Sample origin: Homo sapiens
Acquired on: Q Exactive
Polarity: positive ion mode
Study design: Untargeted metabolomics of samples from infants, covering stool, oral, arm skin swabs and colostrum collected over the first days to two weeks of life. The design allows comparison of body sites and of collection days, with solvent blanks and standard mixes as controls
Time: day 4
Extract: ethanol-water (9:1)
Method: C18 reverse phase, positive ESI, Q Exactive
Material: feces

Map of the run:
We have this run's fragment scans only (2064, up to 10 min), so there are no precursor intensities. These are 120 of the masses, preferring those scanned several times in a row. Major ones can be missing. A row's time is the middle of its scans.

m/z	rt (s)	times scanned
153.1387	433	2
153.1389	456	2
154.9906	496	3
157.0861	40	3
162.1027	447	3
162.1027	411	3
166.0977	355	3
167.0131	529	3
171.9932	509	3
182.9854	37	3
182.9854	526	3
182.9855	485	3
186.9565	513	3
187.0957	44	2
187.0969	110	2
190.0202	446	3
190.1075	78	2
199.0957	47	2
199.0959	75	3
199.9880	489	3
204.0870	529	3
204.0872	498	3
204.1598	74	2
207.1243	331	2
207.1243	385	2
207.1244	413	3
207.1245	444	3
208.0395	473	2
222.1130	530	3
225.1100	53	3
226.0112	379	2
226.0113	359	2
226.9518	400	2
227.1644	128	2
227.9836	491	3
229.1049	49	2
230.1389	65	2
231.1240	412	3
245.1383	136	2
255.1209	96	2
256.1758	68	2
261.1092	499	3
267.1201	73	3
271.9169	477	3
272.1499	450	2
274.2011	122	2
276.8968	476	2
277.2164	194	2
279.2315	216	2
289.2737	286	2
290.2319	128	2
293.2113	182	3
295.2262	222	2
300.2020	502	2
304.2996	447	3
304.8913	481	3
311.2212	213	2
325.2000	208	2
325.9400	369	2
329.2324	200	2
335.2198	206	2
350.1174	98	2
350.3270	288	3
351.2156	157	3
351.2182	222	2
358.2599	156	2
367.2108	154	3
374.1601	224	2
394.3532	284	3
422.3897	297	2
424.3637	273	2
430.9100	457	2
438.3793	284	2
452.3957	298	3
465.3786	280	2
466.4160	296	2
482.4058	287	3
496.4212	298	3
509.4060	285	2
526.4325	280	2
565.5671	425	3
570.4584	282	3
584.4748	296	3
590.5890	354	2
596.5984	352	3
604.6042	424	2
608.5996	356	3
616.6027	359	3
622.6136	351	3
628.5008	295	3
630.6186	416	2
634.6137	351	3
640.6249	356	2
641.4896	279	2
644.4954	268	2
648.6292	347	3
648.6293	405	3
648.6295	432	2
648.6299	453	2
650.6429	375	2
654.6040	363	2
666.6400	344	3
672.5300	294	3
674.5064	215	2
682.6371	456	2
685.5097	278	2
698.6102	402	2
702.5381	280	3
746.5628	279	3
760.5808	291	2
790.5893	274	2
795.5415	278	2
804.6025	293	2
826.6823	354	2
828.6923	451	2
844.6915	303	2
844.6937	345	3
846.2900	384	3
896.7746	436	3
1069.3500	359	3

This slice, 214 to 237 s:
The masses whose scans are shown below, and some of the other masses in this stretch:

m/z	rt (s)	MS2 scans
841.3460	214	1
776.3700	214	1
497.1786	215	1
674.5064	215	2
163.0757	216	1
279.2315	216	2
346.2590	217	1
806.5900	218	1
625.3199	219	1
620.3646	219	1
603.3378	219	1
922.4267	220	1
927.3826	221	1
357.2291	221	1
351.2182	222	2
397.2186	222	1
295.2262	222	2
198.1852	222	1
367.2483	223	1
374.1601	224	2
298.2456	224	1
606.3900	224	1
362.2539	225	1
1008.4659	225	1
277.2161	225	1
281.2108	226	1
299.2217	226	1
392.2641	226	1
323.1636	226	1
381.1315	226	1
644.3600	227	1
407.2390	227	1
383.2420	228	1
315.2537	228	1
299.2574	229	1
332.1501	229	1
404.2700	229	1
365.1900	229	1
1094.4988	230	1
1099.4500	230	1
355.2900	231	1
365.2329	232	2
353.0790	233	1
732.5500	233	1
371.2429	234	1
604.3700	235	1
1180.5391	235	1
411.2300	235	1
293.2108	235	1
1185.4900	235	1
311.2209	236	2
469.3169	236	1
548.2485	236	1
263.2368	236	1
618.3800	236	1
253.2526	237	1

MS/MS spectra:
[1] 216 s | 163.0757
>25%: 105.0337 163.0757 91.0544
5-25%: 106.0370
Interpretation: The ion is C10H11O2+. Confidence 1.00.
Ranked candidates:
- Allyl benzoate, C=CCOC(=O)c1ccccc1 as [M+H]+: 38%
- Benzoylacetone, CC(=O)CC(=O)c1ccccc1 as [M+H]+: 11%
- 3-hydroxypropyl benzoate, O=C(OCCCO)c1ccccc1 as [M+H-H2O]+: 6%
- not listed: 45%
Assigned peaks:
- 91.0544 = C7H7+ (loss of C3H4O2)
- 105.0337 = C7H5O+ (loss of C3H6O)
- 163.0757 = C10H11O2+ precursor

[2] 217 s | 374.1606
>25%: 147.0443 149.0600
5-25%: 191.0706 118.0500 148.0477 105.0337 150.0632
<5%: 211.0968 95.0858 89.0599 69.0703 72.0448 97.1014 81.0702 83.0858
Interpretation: Likely formula C20H20O6 ([M+NH4]+, ion C20H24NO6+). Confidence 0.98.
Assigned peaks:
- 89.0599 = C4H9O2+
- 95.0858 = C7H11+
- 105.0337 = C7H5O+
- 147.0443 = C9H7O2+
- 149.0600 = C9H9O2+
- 191.0706 = C11H11O3+
- 211.0968 = C11H15O4+

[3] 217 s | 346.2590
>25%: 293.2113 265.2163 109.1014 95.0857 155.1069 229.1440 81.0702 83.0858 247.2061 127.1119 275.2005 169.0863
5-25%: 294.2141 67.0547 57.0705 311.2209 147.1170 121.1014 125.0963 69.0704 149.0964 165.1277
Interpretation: Likely formula C18H32O5 ([M+NH4]+, ion C18H36NO5+). Confidence 0.99.
Assigned peaks:
- 57.0705 = C4H9+
- 67.0547 = C5H7+
- 69.0704 = C5H9+
- 81.0702 = C6H9+
- 83.0858 = C6H11+
- 95.0857 = C7H11+
- 109.1014 = C8H13+
- 121.1014 = C9H13+
- 125.0963 = C8H13O+
- 127.1119 = C8H15O+
- 147.1170 = C11H15+
- 149.0964 = C10H13O+
- 155.1069 = C9H15O2+
- 165.1277 = C11H17O+
- 169.0863 = C9H13O3+
- 229.1440 = C12H21O4+
- 247.2061 = C17H27O+
- 265.2163 = C17H29O2+
- 275.2005 = C18H27O2+
- 293.2113 = C18H29O3+ (loss of 2 H2O + NH3)
- 311.2209 = C18H31O4+ (loss of H2O + NH3)

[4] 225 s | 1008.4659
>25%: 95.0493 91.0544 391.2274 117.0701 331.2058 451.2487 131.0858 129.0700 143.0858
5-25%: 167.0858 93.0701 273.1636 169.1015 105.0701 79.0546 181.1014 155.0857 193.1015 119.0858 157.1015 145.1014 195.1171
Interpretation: Fragments with one fitting formula: 169.1015 C13H13+, 157.1015 C12H13+, 155.0857 C12H11+, 145.1014 C11H13+, 143.0858 C11H11+, 131.0858 C10H11+, 129.0700 C10H9+, 119.0858 C9H11+, 117.0701 C9H9+, 105.0701 C8H9+, 93.0701 C7H9+, 91.0544 C7H7+, 79.0546 C6H7+. Commonly read as 91.0544 (benzyl or tropylium), though other structures fit.

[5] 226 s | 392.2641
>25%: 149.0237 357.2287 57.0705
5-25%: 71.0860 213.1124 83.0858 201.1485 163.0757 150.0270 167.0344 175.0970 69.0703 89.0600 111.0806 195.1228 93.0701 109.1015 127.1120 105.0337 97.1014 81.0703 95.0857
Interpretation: Ion formula probably C19H38NO7+.
Assigned peaks:
- 57.0705 = C4H9+
- 69.0703 = C5H9+
- 71.0860 = C5H11+
- 81.0703 = C6H9+
- 83.0858 = C6H11+
- 89.0600 = C4H9O2+
- 93.0701 = C7H9+
- 95.0857 = C7H11+
- 97.1014 = C7H13+
- 105.0337 = C7H5O+
- 109.1015 = C8H13+
- 111.0806 = C7H11O+
- 127.1120 = C8H15O+
- 149.0237 = C8H5O3+
- 163.0757 = C10H11O2+
- 167.0344 = C8H7O4+
- 175.0970 = C8H15O4+
- 195.1228 = C8H19O5+
- 201.1485 = C11H21O3+
- 213.1124 = C11H17O4+
- 357.2287 = C19H33O6+ (loss of H2O + NH3)

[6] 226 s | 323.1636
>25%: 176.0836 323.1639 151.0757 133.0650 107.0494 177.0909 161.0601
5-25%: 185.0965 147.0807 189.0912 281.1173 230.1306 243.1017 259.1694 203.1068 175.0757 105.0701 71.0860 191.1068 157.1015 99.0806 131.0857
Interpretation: Neutral losses: C3H6 to 281.1173. Formula candidates: C21H23O3+, score 0.81. Assuming C21H23O3+: assigned product ions: 281.1173 C18H17O3+, 243.1017 C15H15O3+, 203.1068 C13H15O2+, 191.1068 C12H15O2+, 189.0912 C12H13O2+, 185.0965 C13H13O+, 177.0909 C11H13O2+, 175.0757 C11H11O2+, 161.0601 C10H9O2+, 157.1015 C12H13+, 151.0757 C9H11O2+, 147.0807 C10H11O+, 133.0650 C9H9O+, 131.0857 C10H11+, 107.0494 C7H7O+, 105.0701 C8H9+, 99.0806 C6H11O+, 71.0860 C5H11+.

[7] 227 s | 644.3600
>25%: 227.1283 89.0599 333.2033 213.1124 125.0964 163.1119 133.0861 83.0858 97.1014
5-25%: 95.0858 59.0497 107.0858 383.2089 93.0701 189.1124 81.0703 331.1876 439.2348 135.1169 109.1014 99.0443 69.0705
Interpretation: Fragments with one fitting formula: 135.1169 C10H15+, 109.1014 C8H13+, 107.0858 C8H11+, 97.1014 C7H13+, 95.0858 C7H11+, 93.0701 C7H9+, 89.0599 C4H9O2+, 83.0858 C6H11+, 81.0703 C6H9+, 69.0705 C5H9+, 59.0497 C3H7O+. Commonly read as 89.0599 (polyethylene glycol unit), though other structures fit.

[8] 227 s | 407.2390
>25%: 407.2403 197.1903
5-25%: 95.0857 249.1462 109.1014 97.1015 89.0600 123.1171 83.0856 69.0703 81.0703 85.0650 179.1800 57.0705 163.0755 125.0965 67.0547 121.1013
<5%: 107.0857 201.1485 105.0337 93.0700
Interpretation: Ion formula probably C21H36NaO6+. This ion alone may not settle the call. Confidence 0.67.
Assigned peaks:
- 57.0705 = C4H9+
- 67.0547 = C5H7+
- 69.0703 = C5H9+
- 81.0703 = C6H9+
- 83.0856 = C6H11+
- 85.0650 = C5H9O+
- 93.0700 = C7H9+
- 95.0857 = C7H11+
- 97.1015 = C7H13+
- 105.0337 = C7H5O+
- 107.0857 = C8H11+
- 109.1014 = C8H13+
- 121.1013 = C9H13+
- 123.1171 = C9H15+
- 125.0965 = C8H13O+
- 163.0755 = C10H11O2+
- 179.1800 = C13H23+
- 197.1903 = C13H25O+
- 201.1485 = C11H21O3+
- 249.1462 = C13H22NaO3+
- 407.2403 = C21H36NaO6+ precursor

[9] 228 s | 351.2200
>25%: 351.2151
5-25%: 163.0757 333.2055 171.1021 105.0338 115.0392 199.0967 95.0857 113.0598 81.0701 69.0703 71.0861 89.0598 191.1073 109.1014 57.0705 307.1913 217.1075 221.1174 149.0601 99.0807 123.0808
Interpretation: Fragments with one fitting formula: 115.0392 C5H7O3+, 109.1014 C8H13+, 95.0857 C7H11+, 89.0598 C4H9O2+, 81.0701 C6H9+, 71.0861 C5H11+, 69.0703 C5H9+, 57.0705 C4H9+. Commonly read as 89.0598 (polyethylene glycol unit), though other structures fit.

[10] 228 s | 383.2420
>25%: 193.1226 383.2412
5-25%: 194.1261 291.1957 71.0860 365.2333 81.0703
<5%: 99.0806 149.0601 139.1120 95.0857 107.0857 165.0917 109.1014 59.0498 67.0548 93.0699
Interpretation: Likely formula C21H34O6 ([M+H]+, ion C21H35O6+). Confidence 0.77.
Assigned peaks:
- 71.0860 = C5H11+
- 81.0703 = C6H9+
- 99.0806 = C6H11O+
- 139.1120 = C9H15O+
- 149.0601 = C9H9O2+
- 193.1226 = C12H17O2+
- 291.1957 = C18H27O3+ (loss of C3H8O3)
- 365.2333 = C21H33O5+ (loss of H2O)
- 383.2412 = C21H35O6+ precursor

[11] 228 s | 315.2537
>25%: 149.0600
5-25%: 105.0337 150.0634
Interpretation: The ion is C18H35O4+. This scan alone may not settle the call.

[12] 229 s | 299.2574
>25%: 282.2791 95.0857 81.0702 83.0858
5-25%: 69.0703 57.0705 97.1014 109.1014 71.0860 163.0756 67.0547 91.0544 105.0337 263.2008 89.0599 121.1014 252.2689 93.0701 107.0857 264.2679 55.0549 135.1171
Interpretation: The ion is C18H35O3+. Confidence 1.00.
Assigned peaks:
- 55.0549 = C4H7+
- 57.0705 = C4H9+
- 67.0547 = C5H7+
- 69.0703 = C5H9+
- 71.0860 = C5H11+
- 81.0702 = C6H9+
- 83.0858 = C6H11+
- 91.0544 = C7H7+
- 93.0701 = C7H9+
- 95.0857 = C7H11+
- 97.1014 = C7H13+
- 107.0857 = C8H11+
- 109.1014 = C8H13+
- 121.1014 = C9H13+
- 135.1171 = C10H15+

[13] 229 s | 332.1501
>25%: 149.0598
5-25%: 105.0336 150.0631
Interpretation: Tentatively Diethylene glycol dibenzoate, O=C(OCCOCCOC(=O)c1ccccc1)c1ccccc1 (C18H18O5, [M+NH4]+). Confidence 0.70. Likely class: Benzene and substituted derivatives.
Ranked candidates for C18H18O5 [M+NH4]+:
- Diethylene glycol dibenzoate, O=C(OCCOCCOC(=O)c1ccccc1)c1ccccc1: 70%
- not listed: 30%
Assigned peaks:
- 105.0336 = C7H5O+
- 149.0598 = C9H9O2+

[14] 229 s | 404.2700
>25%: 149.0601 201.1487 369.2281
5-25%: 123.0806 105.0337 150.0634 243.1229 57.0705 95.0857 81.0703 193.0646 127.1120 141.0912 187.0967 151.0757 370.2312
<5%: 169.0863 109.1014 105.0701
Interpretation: Fragments with one fitting formula: 95.0857 C7H11+, 81.0703 C6H9+, 57.0705 C4H9+.

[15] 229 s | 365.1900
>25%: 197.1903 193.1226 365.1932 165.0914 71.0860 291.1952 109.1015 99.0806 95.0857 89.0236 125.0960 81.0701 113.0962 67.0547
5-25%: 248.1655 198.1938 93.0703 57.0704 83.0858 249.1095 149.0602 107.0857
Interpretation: Fragments with one fitting formula: 109.1015 C8H13+, 107.0857 C8H11+, 95.0857 C7H11+, 93.0703 C7H9+, 89.0236 C3H5O3+, 83.0858 C6H11+, 81.0701 C6H9+, 71.0860 C5H11+, 67.0547 C5H7+, 57.0704 C4H9+. Formula candidates: C19H29N2O3S+, score 0.36.

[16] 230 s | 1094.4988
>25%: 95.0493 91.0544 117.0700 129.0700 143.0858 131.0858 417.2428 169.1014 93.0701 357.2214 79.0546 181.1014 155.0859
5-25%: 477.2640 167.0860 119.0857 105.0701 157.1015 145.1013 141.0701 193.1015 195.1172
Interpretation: Fragments with one fitting formula: 169.1014 C13H13+, 157.1015 C12H13+, 155.0859 C12H11+, 145.1013 C11H13+, 143.0858 C11H11+, 141.0701 C11H9+, 131.0858 C10H11+, 129.0700 C10H9+, 119.0857 C9H11+, 117.0700 C9H9+, 105.0701 C8H9+, 93.0701 C7H9+, 91.0544 C7H7+, 79.0546 C6H7+. Commonly read as 91.0544 (benzyl or tropylium), though other structures fit.

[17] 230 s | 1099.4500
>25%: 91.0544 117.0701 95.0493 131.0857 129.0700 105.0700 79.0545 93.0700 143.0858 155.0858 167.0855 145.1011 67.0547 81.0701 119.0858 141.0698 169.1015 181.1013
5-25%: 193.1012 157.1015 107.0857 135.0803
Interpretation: Fragments with one fitting formula: 169.1015 C13H13+, 157.1015 C12H13+, 155.0858 C12H11+, 145.1011 C11H13+, 143.0858 C11H11+, 141.0698 C11H9+, 131.0857 C10H11+, 129.0700 C10H9+, 119.0858 C9H11+, 117.0701 C9H9+, 107.0857 C8H11+, 105.0700 C8H9+, 93.0700 C7H9+, 91.0544 C7H7+, 81.0701 C6H9+, 79.0545 C6H7+, 67.0547 C5H7+. Commonly read as 91.0544 (benzyl or tropylium), though other structures fit.

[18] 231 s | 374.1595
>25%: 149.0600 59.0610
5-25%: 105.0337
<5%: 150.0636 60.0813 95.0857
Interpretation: Likely formula C20H20O6 ([M+NH4]+, ion C20H24NO6+). Confidence 0.88.
Assigned peaks:
- 105.0337 = C7H5O+
- 149.0600 = C9H9O2+

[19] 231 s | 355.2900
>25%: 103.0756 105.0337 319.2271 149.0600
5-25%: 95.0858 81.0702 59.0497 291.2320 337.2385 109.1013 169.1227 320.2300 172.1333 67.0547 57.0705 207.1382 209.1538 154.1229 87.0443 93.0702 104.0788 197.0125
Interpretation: Fragments with one fitting formula: 109.1013 C8H13+, 95.0858 C7H11+, 93.0702 C7H9+, 87.0443 C4H7O2+, 81.0702 C6H9+, 67.0547 C5H7+, 59.0497 C3H7O+, 57.0705 C4H9+.

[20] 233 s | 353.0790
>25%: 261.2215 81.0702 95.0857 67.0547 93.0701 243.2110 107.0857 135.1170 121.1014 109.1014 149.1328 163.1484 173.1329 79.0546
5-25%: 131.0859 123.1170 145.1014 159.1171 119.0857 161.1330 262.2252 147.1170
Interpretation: Elutes with scan 13, and the two masses fit one molecule, C18H18O5, as [M+NH4]+ there and [M+K]+ here. From this scan alone: Fragments with one fitting formula: 173.1329 C13H17+, 161.1330 C12H17+, 159.1171 C12H15+, 149.1328 C11H17+, 147.1170 C11H15+, 145.1014 C11H13+, 135.1170 C10H15+, 131.0859 C10H11+, 123.1170 C9H15+, 121.1014 C9H13+, 119.0857 C9H11+, 109.1014 C8H13+, 107.0857 C8H11+, 95.0857 C7H11+, 93.0701 C7H9+, 81.0702 C6H9+, 79.0546 C6H7+, 67.0547 C5H7+.

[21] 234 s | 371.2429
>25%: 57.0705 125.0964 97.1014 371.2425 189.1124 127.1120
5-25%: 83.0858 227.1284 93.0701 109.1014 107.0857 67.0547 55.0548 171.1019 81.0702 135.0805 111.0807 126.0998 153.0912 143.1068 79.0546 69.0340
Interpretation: Ion formula probably C20H35O6+. Confidence 0.88.
Assigned peaks:
- 55.0548 = C4H7+
- 57.0705 = C4H9+
- 67.0547 = C5H7+
- 69.0340 = C4H5O+
- 79.0546 = C6H7+
- 81.0702 = C6H9+
- 83.0858 = C6H11+
- 93.0701 = C7H9+
- 97.1014 = C7H13+
- 107.0857 = C8H11+
- 109.1014 = C8H13+
- 111.0807 = C7H11O+
- 125.0964 = C8H13O+
- 127.1120 = C8H15O+
- 135.0805 = C9H11O+
- 143.1068 = C8H15O2+
- 153.0912 = C9H13O2+
- 171.1019 = C9H15O3+
- 189.1124 = C9H17O4+
- 227.1284 = C12H19O4+
- 371.2425 = C20H35O6+ precursor

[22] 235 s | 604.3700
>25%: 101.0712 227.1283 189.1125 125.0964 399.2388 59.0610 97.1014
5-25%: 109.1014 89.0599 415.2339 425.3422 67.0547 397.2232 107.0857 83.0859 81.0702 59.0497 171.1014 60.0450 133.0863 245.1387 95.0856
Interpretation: The ion is C30H54NO11+. Confidence 0.98.
Assigned peaks:
- 59.0497 = C3H7O+
- 67.0547 = C5H7+
- 81.0702 = C6H9+
- 83.0859 = C6H11+
- 89.0599 = C4H9O2+
- 95.0856 = C7H11+
- 97.1014 = C7H13+
- 107.0857 = C8H11+
- 109.1014 = C8H13+
- 125.0964 = C8H13O+
- 133.0863 = C6H13O3+
- 171.1014 = C9H15O3+
- 189.1125 = C9H17O4+
- 227.1283 = C12H19O4+
- 245.1387 = C12H21O5+
- 397.2232 = C21H33O7+
- 399.2388 = C21H35O7+
- 415.2339 = C21H35O8+
- 425.3422 = C29H45O2+

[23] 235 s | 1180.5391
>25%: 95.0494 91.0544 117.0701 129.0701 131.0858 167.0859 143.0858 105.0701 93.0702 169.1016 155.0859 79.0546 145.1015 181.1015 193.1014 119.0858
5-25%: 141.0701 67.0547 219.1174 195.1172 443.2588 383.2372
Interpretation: Fragments with one fitting formula: 169.1016 C13H13+, 155.0859 C12H11+, 145.1015 C11H13+, 143.0858 C11H11+, 141.0701 C11H9+, 131.0858 C10H11+, 129.0701 C10H9+, 119.0858 C9H11+, 117.0701 C9H9+, 105.0701 C8H9+, 93.0702 C7H9+, 91.0544 C7H7+, 79.0546 C6H7+, 67.0547 C5H7+. Commonly read as 91.0544 (benzyl or tropylium), though other structures fit.

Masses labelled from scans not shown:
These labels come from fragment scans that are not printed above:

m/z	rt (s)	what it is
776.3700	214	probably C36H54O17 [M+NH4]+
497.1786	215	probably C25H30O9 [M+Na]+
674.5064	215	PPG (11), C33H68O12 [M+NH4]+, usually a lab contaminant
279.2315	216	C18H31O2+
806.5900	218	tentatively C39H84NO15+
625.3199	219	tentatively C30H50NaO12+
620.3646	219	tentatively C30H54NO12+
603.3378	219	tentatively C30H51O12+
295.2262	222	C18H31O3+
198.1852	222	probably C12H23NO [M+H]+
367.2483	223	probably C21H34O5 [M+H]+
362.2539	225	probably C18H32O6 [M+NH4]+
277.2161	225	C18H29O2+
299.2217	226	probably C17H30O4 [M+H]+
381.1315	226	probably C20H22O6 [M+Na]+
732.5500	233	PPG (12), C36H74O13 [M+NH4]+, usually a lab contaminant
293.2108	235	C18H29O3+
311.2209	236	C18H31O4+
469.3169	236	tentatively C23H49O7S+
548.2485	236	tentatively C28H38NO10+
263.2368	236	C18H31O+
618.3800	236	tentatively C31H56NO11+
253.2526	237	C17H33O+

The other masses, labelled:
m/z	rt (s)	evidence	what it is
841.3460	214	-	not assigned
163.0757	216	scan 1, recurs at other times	C10H11O2+ (perhaps background, or a peak's tail)
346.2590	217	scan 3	probably C18H32O5 [M+NH4]+
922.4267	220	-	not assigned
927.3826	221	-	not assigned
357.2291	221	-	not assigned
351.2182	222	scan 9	not assigned
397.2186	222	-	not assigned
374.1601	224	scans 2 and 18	probably C20H20O6 [M+NH4]+
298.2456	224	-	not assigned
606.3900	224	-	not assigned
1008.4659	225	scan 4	not assigned
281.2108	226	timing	probably [M+H-H2O]+ of the molecule that gives 299.2217 (C17H30O4)
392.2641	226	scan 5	tentatively C19H38NO7+
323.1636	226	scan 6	not assigned
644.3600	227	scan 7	not assigned
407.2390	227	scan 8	tentatively C21H36NaO6+
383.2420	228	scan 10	probably C21H34O6 [M+H]+
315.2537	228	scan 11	probably C18H35O4+
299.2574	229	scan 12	C18H35O3+
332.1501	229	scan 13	tentatively Diethylene glycol dibenzoate, C18H18O5 [M+NH4]+, usually a lab contaminant
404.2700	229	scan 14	not assigned
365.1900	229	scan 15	not assigned
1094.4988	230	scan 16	not assigned
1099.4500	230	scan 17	not assigned
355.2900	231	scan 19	not assigned
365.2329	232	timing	probably [M+H-H2O]+ of the molecule that gives 383.2420 (C21H34O6)
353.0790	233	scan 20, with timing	probably [M+K]+ of the molecule that gives 332.1501 (tentatively Diethylene glycol dibenzoate), usually a lab contaminant
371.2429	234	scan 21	tentatively C20H35O6+
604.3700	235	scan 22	C30H54NO11+
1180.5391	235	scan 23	not assigned
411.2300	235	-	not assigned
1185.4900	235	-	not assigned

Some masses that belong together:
- At 226 s, 2 masses probably come from one molecule, C17H30O4: 299.2217 [M+H]+ and 281.2108 [M+H-H2O]+.
- At 228 s, 2 masses probably come from one molecule, C21H34O6: 383.2420 [M+H]+ and 365.2329 [M+H-H2O]+.
- At 229 s, 2 masses probably come from one molecule, tentatively Diethylene glycol dibenzoate (C18H18O5), usually a lab contaminant: 332.1501 [M+NH4]+ and 353.0790 [M+K]+.